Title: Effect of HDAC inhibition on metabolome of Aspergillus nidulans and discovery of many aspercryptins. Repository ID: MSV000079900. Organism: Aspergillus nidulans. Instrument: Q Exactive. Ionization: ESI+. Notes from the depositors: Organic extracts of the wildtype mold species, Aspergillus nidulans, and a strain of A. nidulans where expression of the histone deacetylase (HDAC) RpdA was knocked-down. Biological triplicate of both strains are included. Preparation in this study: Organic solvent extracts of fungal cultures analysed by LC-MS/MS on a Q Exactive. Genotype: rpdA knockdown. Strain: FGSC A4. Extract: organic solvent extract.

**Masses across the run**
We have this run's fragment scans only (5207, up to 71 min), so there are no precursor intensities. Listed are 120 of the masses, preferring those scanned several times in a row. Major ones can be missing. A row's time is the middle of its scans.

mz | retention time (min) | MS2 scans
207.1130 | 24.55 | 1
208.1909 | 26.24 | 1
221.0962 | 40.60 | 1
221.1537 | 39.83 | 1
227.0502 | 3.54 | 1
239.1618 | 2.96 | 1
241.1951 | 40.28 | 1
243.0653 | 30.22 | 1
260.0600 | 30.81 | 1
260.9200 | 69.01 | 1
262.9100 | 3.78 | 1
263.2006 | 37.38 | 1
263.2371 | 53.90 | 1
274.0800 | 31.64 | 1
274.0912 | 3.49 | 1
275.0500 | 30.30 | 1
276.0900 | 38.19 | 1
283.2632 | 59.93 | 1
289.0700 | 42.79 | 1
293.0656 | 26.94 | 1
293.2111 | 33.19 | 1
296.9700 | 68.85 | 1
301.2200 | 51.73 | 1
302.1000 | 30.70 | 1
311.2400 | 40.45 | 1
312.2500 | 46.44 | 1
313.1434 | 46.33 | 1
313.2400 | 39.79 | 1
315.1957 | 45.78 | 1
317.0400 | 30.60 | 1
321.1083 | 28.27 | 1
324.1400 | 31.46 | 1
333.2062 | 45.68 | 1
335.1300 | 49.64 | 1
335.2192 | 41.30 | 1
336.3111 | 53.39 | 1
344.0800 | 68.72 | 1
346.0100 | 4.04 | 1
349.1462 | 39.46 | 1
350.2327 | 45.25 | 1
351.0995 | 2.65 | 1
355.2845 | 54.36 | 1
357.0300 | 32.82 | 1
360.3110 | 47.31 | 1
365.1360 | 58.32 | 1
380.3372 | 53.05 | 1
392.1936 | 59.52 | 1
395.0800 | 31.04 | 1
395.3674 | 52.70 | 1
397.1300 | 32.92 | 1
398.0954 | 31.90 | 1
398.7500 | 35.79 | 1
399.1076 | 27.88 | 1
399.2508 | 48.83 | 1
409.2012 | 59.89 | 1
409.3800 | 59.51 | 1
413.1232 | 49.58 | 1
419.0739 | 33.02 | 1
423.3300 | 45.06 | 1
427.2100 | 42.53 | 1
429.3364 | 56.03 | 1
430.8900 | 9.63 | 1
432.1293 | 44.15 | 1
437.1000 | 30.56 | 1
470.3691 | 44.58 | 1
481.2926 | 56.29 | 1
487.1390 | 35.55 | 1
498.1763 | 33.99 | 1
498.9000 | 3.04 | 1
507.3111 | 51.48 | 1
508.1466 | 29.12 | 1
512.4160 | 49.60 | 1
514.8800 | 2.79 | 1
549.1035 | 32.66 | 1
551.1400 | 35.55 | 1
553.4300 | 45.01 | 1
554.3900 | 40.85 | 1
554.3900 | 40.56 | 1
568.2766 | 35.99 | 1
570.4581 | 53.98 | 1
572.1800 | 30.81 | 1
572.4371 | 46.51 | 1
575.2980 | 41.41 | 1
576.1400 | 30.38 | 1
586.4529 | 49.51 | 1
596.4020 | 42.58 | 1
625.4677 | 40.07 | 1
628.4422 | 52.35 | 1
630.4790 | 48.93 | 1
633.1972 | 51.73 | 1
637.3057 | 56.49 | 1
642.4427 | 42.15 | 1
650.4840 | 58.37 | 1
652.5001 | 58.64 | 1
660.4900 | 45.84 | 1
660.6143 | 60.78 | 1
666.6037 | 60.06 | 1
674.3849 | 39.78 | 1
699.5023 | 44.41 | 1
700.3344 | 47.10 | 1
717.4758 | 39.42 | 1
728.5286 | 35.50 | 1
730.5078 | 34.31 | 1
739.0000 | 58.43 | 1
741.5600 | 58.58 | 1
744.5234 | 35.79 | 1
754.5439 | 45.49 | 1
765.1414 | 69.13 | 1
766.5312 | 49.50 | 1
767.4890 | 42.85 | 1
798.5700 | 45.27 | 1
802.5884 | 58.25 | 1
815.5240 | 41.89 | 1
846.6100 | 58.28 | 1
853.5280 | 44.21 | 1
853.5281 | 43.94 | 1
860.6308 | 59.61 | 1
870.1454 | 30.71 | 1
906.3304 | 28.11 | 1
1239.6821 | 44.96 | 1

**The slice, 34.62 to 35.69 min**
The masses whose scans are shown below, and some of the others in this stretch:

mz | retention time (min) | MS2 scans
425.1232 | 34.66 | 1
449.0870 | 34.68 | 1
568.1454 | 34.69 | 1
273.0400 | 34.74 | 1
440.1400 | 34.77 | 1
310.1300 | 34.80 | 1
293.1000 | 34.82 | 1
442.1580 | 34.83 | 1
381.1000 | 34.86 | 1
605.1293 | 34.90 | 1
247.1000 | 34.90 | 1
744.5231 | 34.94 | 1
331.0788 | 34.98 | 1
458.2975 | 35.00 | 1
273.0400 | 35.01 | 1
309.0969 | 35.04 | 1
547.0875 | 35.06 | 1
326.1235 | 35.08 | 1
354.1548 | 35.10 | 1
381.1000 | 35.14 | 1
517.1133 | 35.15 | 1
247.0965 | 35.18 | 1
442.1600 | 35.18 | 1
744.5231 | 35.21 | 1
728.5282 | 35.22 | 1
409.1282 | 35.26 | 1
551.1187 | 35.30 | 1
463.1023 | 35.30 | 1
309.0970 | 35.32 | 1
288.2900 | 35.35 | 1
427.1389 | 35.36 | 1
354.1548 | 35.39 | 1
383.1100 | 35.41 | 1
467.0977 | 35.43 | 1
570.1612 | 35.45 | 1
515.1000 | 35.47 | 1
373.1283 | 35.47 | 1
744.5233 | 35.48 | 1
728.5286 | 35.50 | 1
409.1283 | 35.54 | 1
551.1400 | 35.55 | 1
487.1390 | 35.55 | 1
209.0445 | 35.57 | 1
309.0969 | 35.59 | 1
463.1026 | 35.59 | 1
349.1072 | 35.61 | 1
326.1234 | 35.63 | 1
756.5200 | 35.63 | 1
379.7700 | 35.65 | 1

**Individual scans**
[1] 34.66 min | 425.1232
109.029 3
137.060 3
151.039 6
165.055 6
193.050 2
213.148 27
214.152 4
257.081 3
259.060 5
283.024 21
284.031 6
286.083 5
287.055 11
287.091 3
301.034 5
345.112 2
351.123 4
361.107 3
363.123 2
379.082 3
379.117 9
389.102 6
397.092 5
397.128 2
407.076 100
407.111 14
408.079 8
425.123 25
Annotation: Tentative composition C23H21O8+. A better scan would help confirm this.

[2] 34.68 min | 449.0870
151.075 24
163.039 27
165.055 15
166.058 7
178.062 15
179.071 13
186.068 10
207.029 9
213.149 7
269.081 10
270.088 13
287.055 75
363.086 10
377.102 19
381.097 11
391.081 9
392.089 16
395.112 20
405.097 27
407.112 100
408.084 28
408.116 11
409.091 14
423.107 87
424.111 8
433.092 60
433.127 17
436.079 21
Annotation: Precursor loses CO2 to 405.097, C3H2O3 to 363.086.

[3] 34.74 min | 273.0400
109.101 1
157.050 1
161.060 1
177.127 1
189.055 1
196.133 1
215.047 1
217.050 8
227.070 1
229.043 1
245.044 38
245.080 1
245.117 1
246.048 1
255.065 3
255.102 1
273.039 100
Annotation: Composition C14H9O6+; not identified further. May be an in-source fragment. (p = 0.94).
Peak formulas, by exact mass:
- m/z 273.039 C14H9O6+ (precursor)
- m/z 245.044 C13H9O5+ (CO lost)
- m/z 217.050 C12H9O4+ (C2O2 lost)

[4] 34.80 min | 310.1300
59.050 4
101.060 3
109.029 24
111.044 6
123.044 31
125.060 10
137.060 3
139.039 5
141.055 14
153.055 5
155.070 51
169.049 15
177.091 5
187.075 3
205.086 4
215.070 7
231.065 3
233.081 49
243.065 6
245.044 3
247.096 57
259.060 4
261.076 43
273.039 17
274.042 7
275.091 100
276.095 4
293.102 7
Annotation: C15H20NO6+; most likely C15H16O6 as [M+NH4]+. No structure assigned. (p = 0.98).
Peak formulas, by exact mass:
- m/z 293.102 C15H17O6+ (NH3 lost)
- m/z 275.091 C15H15O5+ (H2O + NH3 lost)
- m/z 261.076 C14H13O5+
- m/z 247.096 C14H15O4+ (CH5NO2 lost)
- m/z 243.065 C14H11O4+
- m/z 233.081 C13H13O4+ (C2H7NO2 lost)
- m/z 215.070 C13H11O3+
- m/z 205.086 C12H13O3+
- m/z 177.091 C11H13O2+
- m/z 169.049 C8H9O4+
- m/z 155.070 C8H11O3+
- m/z 153.055 C8H9O3+
- m/z 141.055 C7H9O3+
- m/z 139.039 C7H7O3+
- m/z 125.060 C7H9O2+
- m/z 123.044 C7H7O2+
- m/z 111.044 C6H7O2+
- m/z 109.029 C6H5O2+
- m/z 59.050 C3H7O+

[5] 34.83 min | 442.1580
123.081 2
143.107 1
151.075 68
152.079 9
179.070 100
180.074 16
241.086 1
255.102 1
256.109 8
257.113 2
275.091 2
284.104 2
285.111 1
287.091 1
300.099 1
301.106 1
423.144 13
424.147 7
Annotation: Unknown.

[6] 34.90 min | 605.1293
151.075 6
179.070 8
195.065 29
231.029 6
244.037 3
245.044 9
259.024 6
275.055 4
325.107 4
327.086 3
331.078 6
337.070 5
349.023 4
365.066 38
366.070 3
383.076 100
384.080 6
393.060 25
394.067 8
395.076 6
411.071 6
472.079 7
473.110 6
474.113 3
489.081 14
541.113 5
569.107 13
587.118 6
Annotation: C31H25O13+; most likely C31H24O13 as [M+H]+. No structure assigned. (p = 0.93).
Peak formulas, by exact mass:
- m/z 587.118 C31H23O12+ (H2O lost)
- m/z 569.107 C31H21O11+ (2 H2O lost)
- m/z 541.113 C30H21O10+ (CH2O2 + H2O lost)
- m/z 489.081 C26H17O10+
- m/z 473.110 C23H21O11+
- m/z 411.071 C21H15O9+
- m/z 395.076 C21H15O8+
- m/z 393.060 C21H13O8+
- m/z 383.076 C20H15O8+
- m/z 365.066 C20H13O7+
- m/z 337.070 C19H13O6+
- m/z 325.107 C19H17O5+
- m/z 259.024 C13H7O6+
- m/z 245.044 C13H9O5+
- m/z 231.029 C12H7O5+
- m/z 195.065 C10H11O4+
- m/z 179.070 C10H11O3+
- m/z 151.075 C9H11O2+

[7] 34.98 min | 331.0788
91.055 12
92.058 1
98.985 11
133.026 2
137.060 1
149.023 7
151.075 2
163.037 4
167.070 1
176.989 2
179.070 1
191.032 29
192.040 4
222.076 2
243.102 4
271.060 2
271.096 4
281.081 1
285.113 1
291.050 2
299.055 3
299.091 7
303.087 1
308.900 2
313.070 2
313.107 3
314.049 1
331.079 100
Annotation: C15H16NaO7+; most likely C15H16O7 as [M+Na]+. No structure assigned. (p = 0.96).
Peak formulas, by exact mass:
- m/z 331.079 C15H16NaO7+ (precursor)
- m/z 313.070 C15H14NaO6+ (H2O lost)
- m/z 271.060 C15H11O5+
- m/z 192.040 C8H9NaO4+•
- m/z 191.032 C8H8NaO4+
- m/z 167.070 C9H11O3+
- m/z 163.037 C7H8NaO3+
- m/z 151.075 C9H11O2+
- m/z 149.023 C8H5O3+
- m/z 137.060 C8H9O2+
- m/z 133.026 C6H6NaO2+
- m/z 91.055 C7H7+

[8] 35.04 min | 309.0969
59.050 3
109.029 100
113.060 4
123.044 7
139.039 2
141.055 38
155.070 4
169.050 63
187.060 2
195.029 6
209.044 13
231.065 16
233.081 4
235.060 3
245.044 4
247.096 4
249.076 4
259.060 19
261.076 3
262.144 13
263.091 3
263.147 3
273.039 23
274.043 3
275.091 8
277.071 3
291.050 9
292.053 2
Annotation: Comes out with scan 7, and the two masses fit one molecule, C15H16O7, as [M+Na]+ there and [M+H]+ here. The ion is then C15H17O7+.
Peak formulas, by exact mass:
- m/z 259.060 C14H11O5+
- m/z 249.076 C13H13O5+ (C2H4O2 lost)
- m/z 247.096 C14H15O4+ (CH2O3 lost)
- m/z 245.044 C13H9O5+
- m/z 231.065 C13H11O4+ (C2H6O3 lost)
- m/z 209.044 C10H9O5+
- m/z 195.029 C9H7O5+
- m/z 169.050 C8H9O4+
- m/z 141.055 C7H9O3+
- m/z 123.044 C7H7O2+
- m/z 109.029 C6H5O2+

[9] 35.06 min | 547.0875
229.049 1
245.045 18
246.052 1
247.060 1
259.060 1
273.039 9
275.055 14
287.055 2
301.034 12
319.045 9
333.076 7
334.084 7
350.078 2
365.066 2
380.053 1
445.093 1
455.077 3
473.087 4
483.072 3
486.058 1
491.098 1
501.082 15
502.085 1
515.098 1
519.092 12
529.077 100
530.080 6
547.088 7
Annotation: C28H19O12+; most likely C28H18O12 as [M+H]+. No structure assigned. (p = 0.98).
Peak formulas, by exact mass:
- m/z 547.088 C28H19O12+ (precursor)
- m/z 529.077 C28H17O11+ (H2O lost)
- m/z 519.092 C27H19O11+ (CO lost)
- m/z 501.082 C27H17O10+ (CH2O2 lost)
- m/z 473.087 C26H17O9+ (C2H2O3 lost)
- m/z 333.076 C20H13O5+
- m/z 319.045 C15H11O8+
- m/z 301.034 C15H9O7+
- m/z 275.055 C14H11O6+
- m/z 273.039 C14H9O6+
- m/z 245.045 C13H9O5+
Chance of each structure for C28H18O12 [M+H]+:
- Ustilaginoidin C, O=c1cc(CO)oc2cc3c(-c4c(O)cc(O)c5c(O)c6c(=O)cc(CO)oc6cc45)c(O)cc(O)c3c(O)c12, p=0.07
- Verrulactone B, COc1cc(O)c2c(=O)oc3c(-c4c(O)c(O)cc5oc(=O)c6c(O)cc(OC)cc6c45)c(O)c(O)cc3c2c1, p=0.07
- Cc1cc(O)c2c(O)c3c(O)c(O)c(=O)c(-c4c(=O)cc(O)c5c(O)c6c(O)cc(CO)oc6cc45)c3cc2o1 (in silico), p=0.06
- something else, p=0.80

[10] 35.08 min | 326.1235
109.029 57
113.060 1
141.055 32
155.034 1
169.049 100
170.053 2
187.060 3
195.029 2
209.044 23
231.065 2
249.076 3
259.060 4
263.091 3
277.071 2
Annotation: Composition C15H20NO7+; not identified further. (p = 1.00).
Peak formulas, by exact mass:
- m/z 259.060 C14H11O5+
- m/z 209.044 C10H9O5+
- m/z 169.049 C8H9O4+
- m/z 141.055 C7H9O3+
- m/z 109.029 C6H5O2+

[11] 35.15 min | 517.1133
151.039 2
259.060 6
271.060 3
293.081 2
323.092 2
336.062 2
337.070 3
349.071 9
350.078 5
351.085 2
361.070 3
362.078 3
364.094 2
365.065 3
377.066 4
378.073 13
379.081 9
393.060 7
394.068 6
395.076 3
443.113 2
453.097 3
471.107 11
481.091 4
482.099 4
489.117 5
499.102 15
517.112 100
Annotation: Composition C28H21O10+; not identified further. This ion alone may not settle the call. (p = 0.94).
Peak formulas, by exact mass:
- m/z 517.112 C28H21O10+ (precursor)
- m/z 499.102 C28H19O9+ (H2O lost)
- m/z 489.117 C27H21O9+ (CO lost)
- m/z 482.099 C28H18O8+•
- m/z 481.091 C28H17O8+ (2 H2O lost)
- m/z 471.107 C27H19O8+ (CH2O2 lost)
- m/z 453.097 C27H17O7+ (CH2O2 + H2O lost)
- m/z 443.113 C26H19O7+ (C2H2O3 lost)
- m/z 395.076 C21H15O8+
- m/z 394.068 C21H14O8+•
- m/z 393.060 C21H13O8+
- m/z 379.081 C21H15O7+
- m/z 378.073 C21H14O7+•
- m/z 377.066 C21H13O7+
- m/z 365.065 C20H13O7+
- m/z 364.094 C21H16O6+•
- m/z 362.078 C21H14O6+•
- m/z 361.070 C21H13O6+
- m/z 350.078 C20H14O6+•
- m/z 349.071 C20H13O6+
- m/z 337.070 C19H13O6+
- m/z 336.062 C19H12O6+•
- m/z 323.092 C19H15O5+
- m/z 293.081 C18H13O4+
- m/z 271.060 C15H11O5+
- m/z 259.060 C14H11O5+
- m/z 151.039 C8H7O3+

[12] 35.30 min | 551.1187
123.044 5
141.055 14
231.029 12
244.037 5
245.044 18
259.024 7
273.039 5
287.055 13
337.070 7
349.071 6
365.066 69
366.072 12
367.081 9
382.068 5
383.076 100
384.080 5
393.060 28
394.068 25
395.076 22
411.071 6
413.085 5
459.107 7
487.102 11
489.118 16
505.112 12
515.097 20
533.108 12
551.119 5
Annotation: C28H23O12+; most likely C28H22O12 as [M+H]+. No structure assigned. (p = 0.97).
Peak formulas, by exact mass:
- m/z 551.119 C28H23O12+ (precursor)
- m/z 533.108 C28H21O11+ (H2O lost)
- m/z 515.097 C28H19O10+ (2 H2O lost)
- m/z 505.112 C27H21O10+ (CH2O2 lost)
- m/z 489.118 C27H21O9+ (CH2O3 lost)
- m/z 487.102 C27H19O9+ (CH2O2 + H2O lost)
- m/z 459.107 C26H19O8+ (C2H4O4 lost)
- m/z 411.071 C21H15O9+
- m/z 395.076 C21H15O8+
- m/z 394.068 C21H14O8+•
- m/z 393.060 C21H13O8+
- m/z 383.076 C20H15O8+
- m/z 367.081 C20H15O7+
- m/z 365.066 C20H13O7+
- m/z 349.071 C20H13O6+
- m/z 337.070 C19H13O6+
- m/z 287.055 C15H11O6+
- m/z 273.039 C14H9O6+
- m/z 259.024 C13H7O6+
- m/z 245.044 C13H9O5+
- m/z 231.029 C12H7O5+
- m/z 141.055 C7H9O3+
- m/z 123.044 C7H7O2+

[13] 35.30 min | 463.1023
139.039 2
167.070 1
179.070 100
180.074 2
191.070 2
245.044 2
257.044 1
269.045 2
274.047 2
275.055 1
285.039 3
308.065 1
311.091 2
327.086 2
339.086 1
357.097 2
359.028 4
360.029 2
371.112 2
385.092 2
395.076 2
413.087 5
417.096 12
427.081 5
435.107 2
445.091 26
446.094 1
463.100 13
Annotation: Tentative composition C25H19O9+. (p = 0.66).
Peak formulas, by exact mass:
- m/z 463.100 C25H19O9+ (precursor)
- m/z 445.091 C25H17O8+ (H2O lost)
- m/z 427.081 C25H15O7+ (2 H2O lost)
- m/z 417.096 C24H17O7+ (CH2O2 lost)
- m/z 413.087 C21H17O9+ (C4H2 lost)
- m/z 179.070 C10H11O3+

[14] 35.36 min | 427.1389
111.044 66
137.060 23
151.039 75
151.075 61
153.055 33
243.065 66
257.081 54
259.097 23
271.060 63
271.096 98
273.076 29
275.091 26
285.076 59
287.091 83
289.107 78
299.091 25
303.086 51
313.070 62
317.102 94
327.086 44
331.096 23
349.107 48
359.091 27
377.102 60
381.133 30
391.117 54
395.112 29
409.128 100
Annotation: Composition C23H23O8+; not identified further. (p = 1.00).
Peak formulas, by exact mass:
- m/z 409.128 C23H21O7+ (H2O lost)
- m/z 395.112 C22H19O7+ (CH4O lost)
- m/z 391.117 C23H19O6+ (2 H2O lost)
- m/z 381.133 C22H21O6+ (CH2O2 lost)
- m/z 377.102 C22H17O6+
- m/z 359.091 C22H15O5+
- m/z 349.107 C21H17O5+ (C2H6O3 lost)
- m/z 331.096 C21H15O4+
- m/z 327.086 C18H15O6+
- m/z 317.102 C17H17O6+
- m/z 313.070 C17H13O6+
- m/z 303.086 C16H15O6+
- m/z 299.091 C17H15O5+
- m/z 289.107 C16H17O5+
- m/z 287.091 C16H15O5+
- m/z 285.076 C16H13O5+
- m/z 275.091 C15H15O5+
- m/z 273.076 C15H13O5+
- m/z 271.096 C16H15O4+
- m/z 271.060 C15H11O5+
- m/z 259.097 C15H15O4+
- m/z 257.081 C15H13O4+
- m/z 243.065 C14H11O4+
- m/z 153.055 C8H9O3+
- m/z 151.075 C9H11O2+
- m/z 151.039 C8H7O3+
- m/z 137.060 C8H9O2+
- m/z 111.044 C6H7O2+

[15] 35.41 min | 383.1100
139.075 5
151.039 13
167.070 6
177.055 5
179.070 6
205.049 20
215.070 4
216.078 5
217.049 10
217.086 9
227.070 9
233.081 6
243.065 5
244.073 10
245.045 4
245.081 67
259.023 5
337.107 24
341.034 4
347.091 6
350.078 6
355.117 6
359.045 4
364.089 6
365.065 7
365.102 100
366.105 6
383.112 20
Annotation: C21H19O7+; most likely C21H18O7 as [M+H]+. No structure assigned. (p = 0.95).
Peak formulas, by exact mass:
- m/z 383.112 C21H19O7+ (precursor)
- m/z 365.102 C21H17O6+ (H2O lost)
- m/z 355.117 C20H19O6+ (CO lost)
- m/z 347.091 C21H15O5+ (2 H2O lost)
- m/z 337.107 C20H17O5+ (CH2O2 lost)
- m/z 259.023 C13H7O6+
- m/z 245.081 C14H13O4+
- m/z 244.073 C14H12O4+•
- m/z 243.065 C14H11O4+
- m/z 233.081 C13H13O4+
- m/z 227.070 C14H11O3+
- m/z 217.086 C13H13O3+
- m/z 217.049 C12H9O4+
- m/z 215.070 C13H11O3+
- m/z 205.049 C11H9O4+
- m/z 179.070 C10H11O3+
- m/z 177.055 C10H9O3+
- m/z 167.070 C9H11O3+
- m/z 151.039 C8H7O3+
- m/z 139.075 C8H11O2+

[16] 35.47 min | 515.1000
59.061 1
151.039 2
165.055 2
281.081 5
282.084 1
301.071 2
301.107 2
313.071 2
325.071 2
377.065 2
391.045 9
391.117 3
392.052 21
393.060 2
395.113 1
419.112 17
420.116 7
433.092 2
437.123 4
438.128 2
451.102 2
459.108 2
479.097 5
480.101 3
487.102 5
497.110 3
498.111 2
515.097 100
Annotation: Composition C28H19O10+; not identified further. May be an in-source fragment. (p = 0.91).
Peak formulas, by exact mass:
- m/z 515.097 C28H19O10+ (precursor)
- m/z 487.102 C27H19O9+ (CO lost)
- m/z 459.108 C26H19O8+ (C2O2 lost)
- m/z 433.092 C24H17O8+ (C4H2O2 lost)
- m/z 393.060 C21H13O8+
- m/z 392.052 C21H12O8+•
- m/z 391.045 C21H11O8+
- m/z 377.065 C21H13O7+
- m/z 325.071 C18H13O6+
- m/z 313.071 C17H13O6+
- m/z 301.071 C16H13O6+
- m/z 281.081 C17H13O4+
- m/z 165.055 C9H9O3+
- m/z 151.039 C8H7O3+

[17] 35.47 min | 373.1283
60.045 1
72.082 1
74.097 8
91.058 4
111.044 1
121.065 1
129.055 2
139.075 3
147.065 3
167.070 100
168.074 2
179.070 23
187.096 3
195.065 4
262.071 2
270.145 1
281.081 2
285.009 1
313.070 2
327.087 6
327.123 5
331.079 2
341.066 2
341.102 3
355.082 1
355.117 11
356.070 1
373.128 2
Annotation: C20H21O7+; most likely C20H20O7 as [M+H]+. No structure assigned. (p = 0.95).
Peak formulas, by exact mass:
- m/z 373.128 C20H21O7+ (precursor)
- m/z 355.117 C20H19O6+ (H2O lost)
- m/z 327.123 C19H19O5+ (CH2O2 lost)
- m/z 327.087 C18H15O6+ (C2H6O lost)
- m/z 179.070 C10H11O3+
- m/z 167.070 C9H11O3+

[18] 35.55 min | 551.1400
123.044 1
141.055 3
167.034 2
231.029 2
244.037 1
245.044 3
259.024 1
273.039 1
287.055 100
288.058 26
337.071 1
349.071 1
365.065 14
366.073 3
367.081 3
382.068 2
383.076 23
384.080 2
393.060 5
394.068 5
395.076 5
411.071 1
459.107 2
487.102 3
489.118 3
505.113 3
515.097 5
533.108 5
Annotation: C25H27O14+; most likely C25H26O14 as [M+H]+. No structure assigned. (p = 0.96).
Peak formulas, by exact mass:
- m/z 383.076 C20H15O8+
- m/z 287.055 C15H11O6+

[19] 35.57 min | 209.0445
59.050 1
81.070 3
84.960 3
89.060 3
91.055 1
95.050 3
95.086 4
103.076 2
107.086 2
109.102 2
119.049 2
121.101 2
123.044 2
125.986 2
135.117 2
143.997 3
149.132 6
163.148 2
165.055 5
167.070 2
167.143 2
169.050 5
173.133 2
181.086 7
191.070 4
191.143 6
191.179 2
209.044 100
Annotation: Precursor loses CO2 to 165.055, C3H2O3 to 123.044. Small ions: 95.050 C6H7O+, 91.055 C7H7+, 89.060 C4H9O2+, 81.070 C6H9+, 59.050 C3H7O+.

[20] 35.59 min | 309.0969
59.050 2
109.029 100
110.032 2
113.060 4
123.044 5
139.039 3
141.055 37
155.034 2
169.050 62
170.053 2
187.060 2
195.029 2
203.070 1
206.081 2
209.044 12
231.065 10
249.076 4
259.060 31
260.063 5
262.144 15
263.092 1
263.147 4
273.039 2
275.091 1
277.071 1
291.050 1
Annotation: Composition C15H17O7+; not identified further. (p = 1.00).
Peak formulas, by exact mass:
- m/z 259.060 C14H11O5+
- m/z 231.065 C13H11O4+ (C2H6O3 lost)
- m/z 209.044 C10H9O5+
- m/z 169.050 C8H9O4+
- m/z 141.055 C7H9O3+
- m/z 123.044 C7H7O2+
- m/z 109.029 C6H5O2+

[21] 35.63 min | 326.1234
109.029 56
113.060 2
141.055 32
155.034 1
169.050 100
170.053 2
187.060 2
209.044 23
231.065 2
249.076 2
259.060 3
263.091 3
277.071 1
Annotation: Composition C15H20NO7+; not identified further. (p = 1.00).
Peak formulas, by exact mass:
- m/z 209.044 C10H9O5+
- m/z 169.050 C8H9O4+
- m/z 141.055 C7H9O3+
- m/z 109.029 C6H5O2+

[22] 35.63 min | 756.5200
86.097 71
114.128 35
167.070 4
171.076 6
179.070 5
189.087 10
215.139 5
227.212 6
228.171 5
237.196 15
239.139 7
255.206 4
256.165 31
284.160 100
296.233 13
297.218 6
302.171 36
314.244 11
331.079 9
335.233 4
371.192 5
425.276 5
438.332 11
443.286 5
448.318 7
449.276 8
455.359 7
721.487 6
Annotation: Small ions: 171.076 C7H11N2O3+, 114.128 C7H16N+, 86.097 C5H12N+.

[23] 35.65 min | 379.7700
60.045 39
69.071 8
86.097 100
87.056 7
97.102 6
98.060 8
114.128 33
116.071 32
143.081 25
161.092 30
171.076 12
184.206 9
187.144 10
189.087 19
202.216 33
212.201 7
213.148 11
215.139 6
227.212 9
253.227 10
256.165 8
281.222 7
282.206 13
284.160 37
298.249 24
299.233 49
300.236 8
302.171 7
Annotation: Small ions: 171.076 C7H11N2O3+, 161.092 C6H13N2O3+, 143.081 C6H11N2O2+, 116.071 C5H10NO2+, 114.128 C7H16N+, 98.060 C5H8NO+, 97.102 C7H13+, 87.056 C3H7N2O+, 86.097 C5H12N+, 69.071 C5H9+, 60.045 C2H6NO+.

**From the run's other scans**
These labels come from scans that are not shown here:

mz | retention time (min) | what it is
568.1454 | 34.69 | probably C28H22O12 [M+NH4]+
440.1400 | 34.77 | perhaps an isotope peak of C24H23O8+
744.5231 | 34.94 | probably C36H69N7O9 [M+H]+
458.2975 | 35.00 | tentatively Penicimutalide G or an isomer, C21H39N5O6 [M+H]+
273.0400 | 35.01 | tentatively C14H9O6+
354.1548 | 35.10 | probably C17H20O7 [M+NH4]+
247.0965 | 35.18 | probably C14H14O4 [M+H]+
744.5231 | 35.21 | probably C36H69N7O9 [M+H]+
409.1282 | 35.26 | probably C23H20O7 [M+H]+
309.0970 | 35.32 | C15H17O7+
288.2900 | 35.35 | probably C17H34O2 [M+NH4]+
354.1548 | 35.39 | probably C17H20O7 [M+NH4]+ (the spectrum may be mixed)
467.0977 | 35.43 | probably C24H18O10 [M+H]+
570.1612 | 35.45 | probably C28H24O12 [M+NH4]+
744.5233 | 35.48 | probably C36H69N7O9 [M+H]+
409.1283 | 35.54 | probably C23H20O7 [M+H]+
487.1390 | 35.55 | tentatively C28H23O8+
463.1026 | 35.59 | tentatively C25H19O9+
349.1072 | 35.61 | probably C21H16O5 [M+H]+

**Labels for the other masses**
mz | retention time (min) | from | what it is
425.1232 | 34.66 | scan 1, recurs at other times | tentatively C23H21O8+ (perhaps background, or a peak's tail)
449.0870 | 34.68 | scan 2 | unlabelled
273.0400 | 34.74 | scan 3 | probably C14H9O6+
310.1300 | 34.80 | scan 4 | probably C15H16O6 [M+NH4]+
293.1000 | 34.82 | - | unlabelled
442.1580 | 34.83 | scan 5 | unlabelled
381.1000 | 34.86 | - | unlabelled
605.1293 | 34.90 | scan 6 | probably C31H24O13 [M+H]+
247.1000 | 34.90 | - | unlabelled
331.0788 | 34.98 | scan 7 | probably C15H16O7 [M+Na]+
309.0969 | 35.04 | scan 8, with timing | probably [M+H]+ of the molecule that gives 331.0788 (C15H16O7)
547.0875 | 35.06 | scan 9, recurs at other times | probably C28H18O12 [M+H]+ (perhaps background, or a peak's tail)
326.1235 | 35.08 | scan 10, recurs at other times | C15H20NO7+ (perhaps background, or a peak's tail)
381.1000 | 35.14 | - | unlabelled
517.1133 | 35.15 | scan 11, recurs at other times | probably C28H21O10+ (perhaps background, or a peak's tail)
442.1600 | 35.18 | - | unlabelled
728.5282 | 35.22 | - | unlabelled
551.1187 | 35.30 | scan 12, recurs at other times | probably C28H22O12 [M+H]+ (perhaps background, or a peak's tail)
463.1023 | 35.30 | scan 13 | tentatively C25H19O9+
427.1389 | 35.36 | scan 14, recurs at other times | C23H23O8+ (perhaps background, or a peak's tail)
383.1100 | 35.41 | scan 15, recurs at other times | probably C21H18O7 [M+H]+ (perhaps background, or a peak's tail)
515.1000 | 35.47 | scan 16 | probably C28H19O10+
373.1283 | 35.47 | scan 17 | probably C20H20O7 [M+H]+
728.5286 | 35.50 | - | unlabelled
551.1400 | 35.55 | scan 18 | probably C25H26O14 [M+H]+
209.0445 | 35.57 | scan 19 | unlabelled
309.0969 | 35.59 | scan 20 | C15H17O7+
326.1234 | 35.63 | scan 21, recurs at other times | C15H20NO7+ (perhaps background, or a peak's tail)
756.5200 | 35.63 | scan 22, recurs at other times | unlabelled (perhaps background, or a peak's tail)
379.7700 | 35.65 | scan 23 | unlabelled

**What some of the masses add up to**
- At 34.98 min, 2 masses probably come from one molecule, C15H16O7: 331.0788 [M+Na]+ and 309.0969 [M+H]+.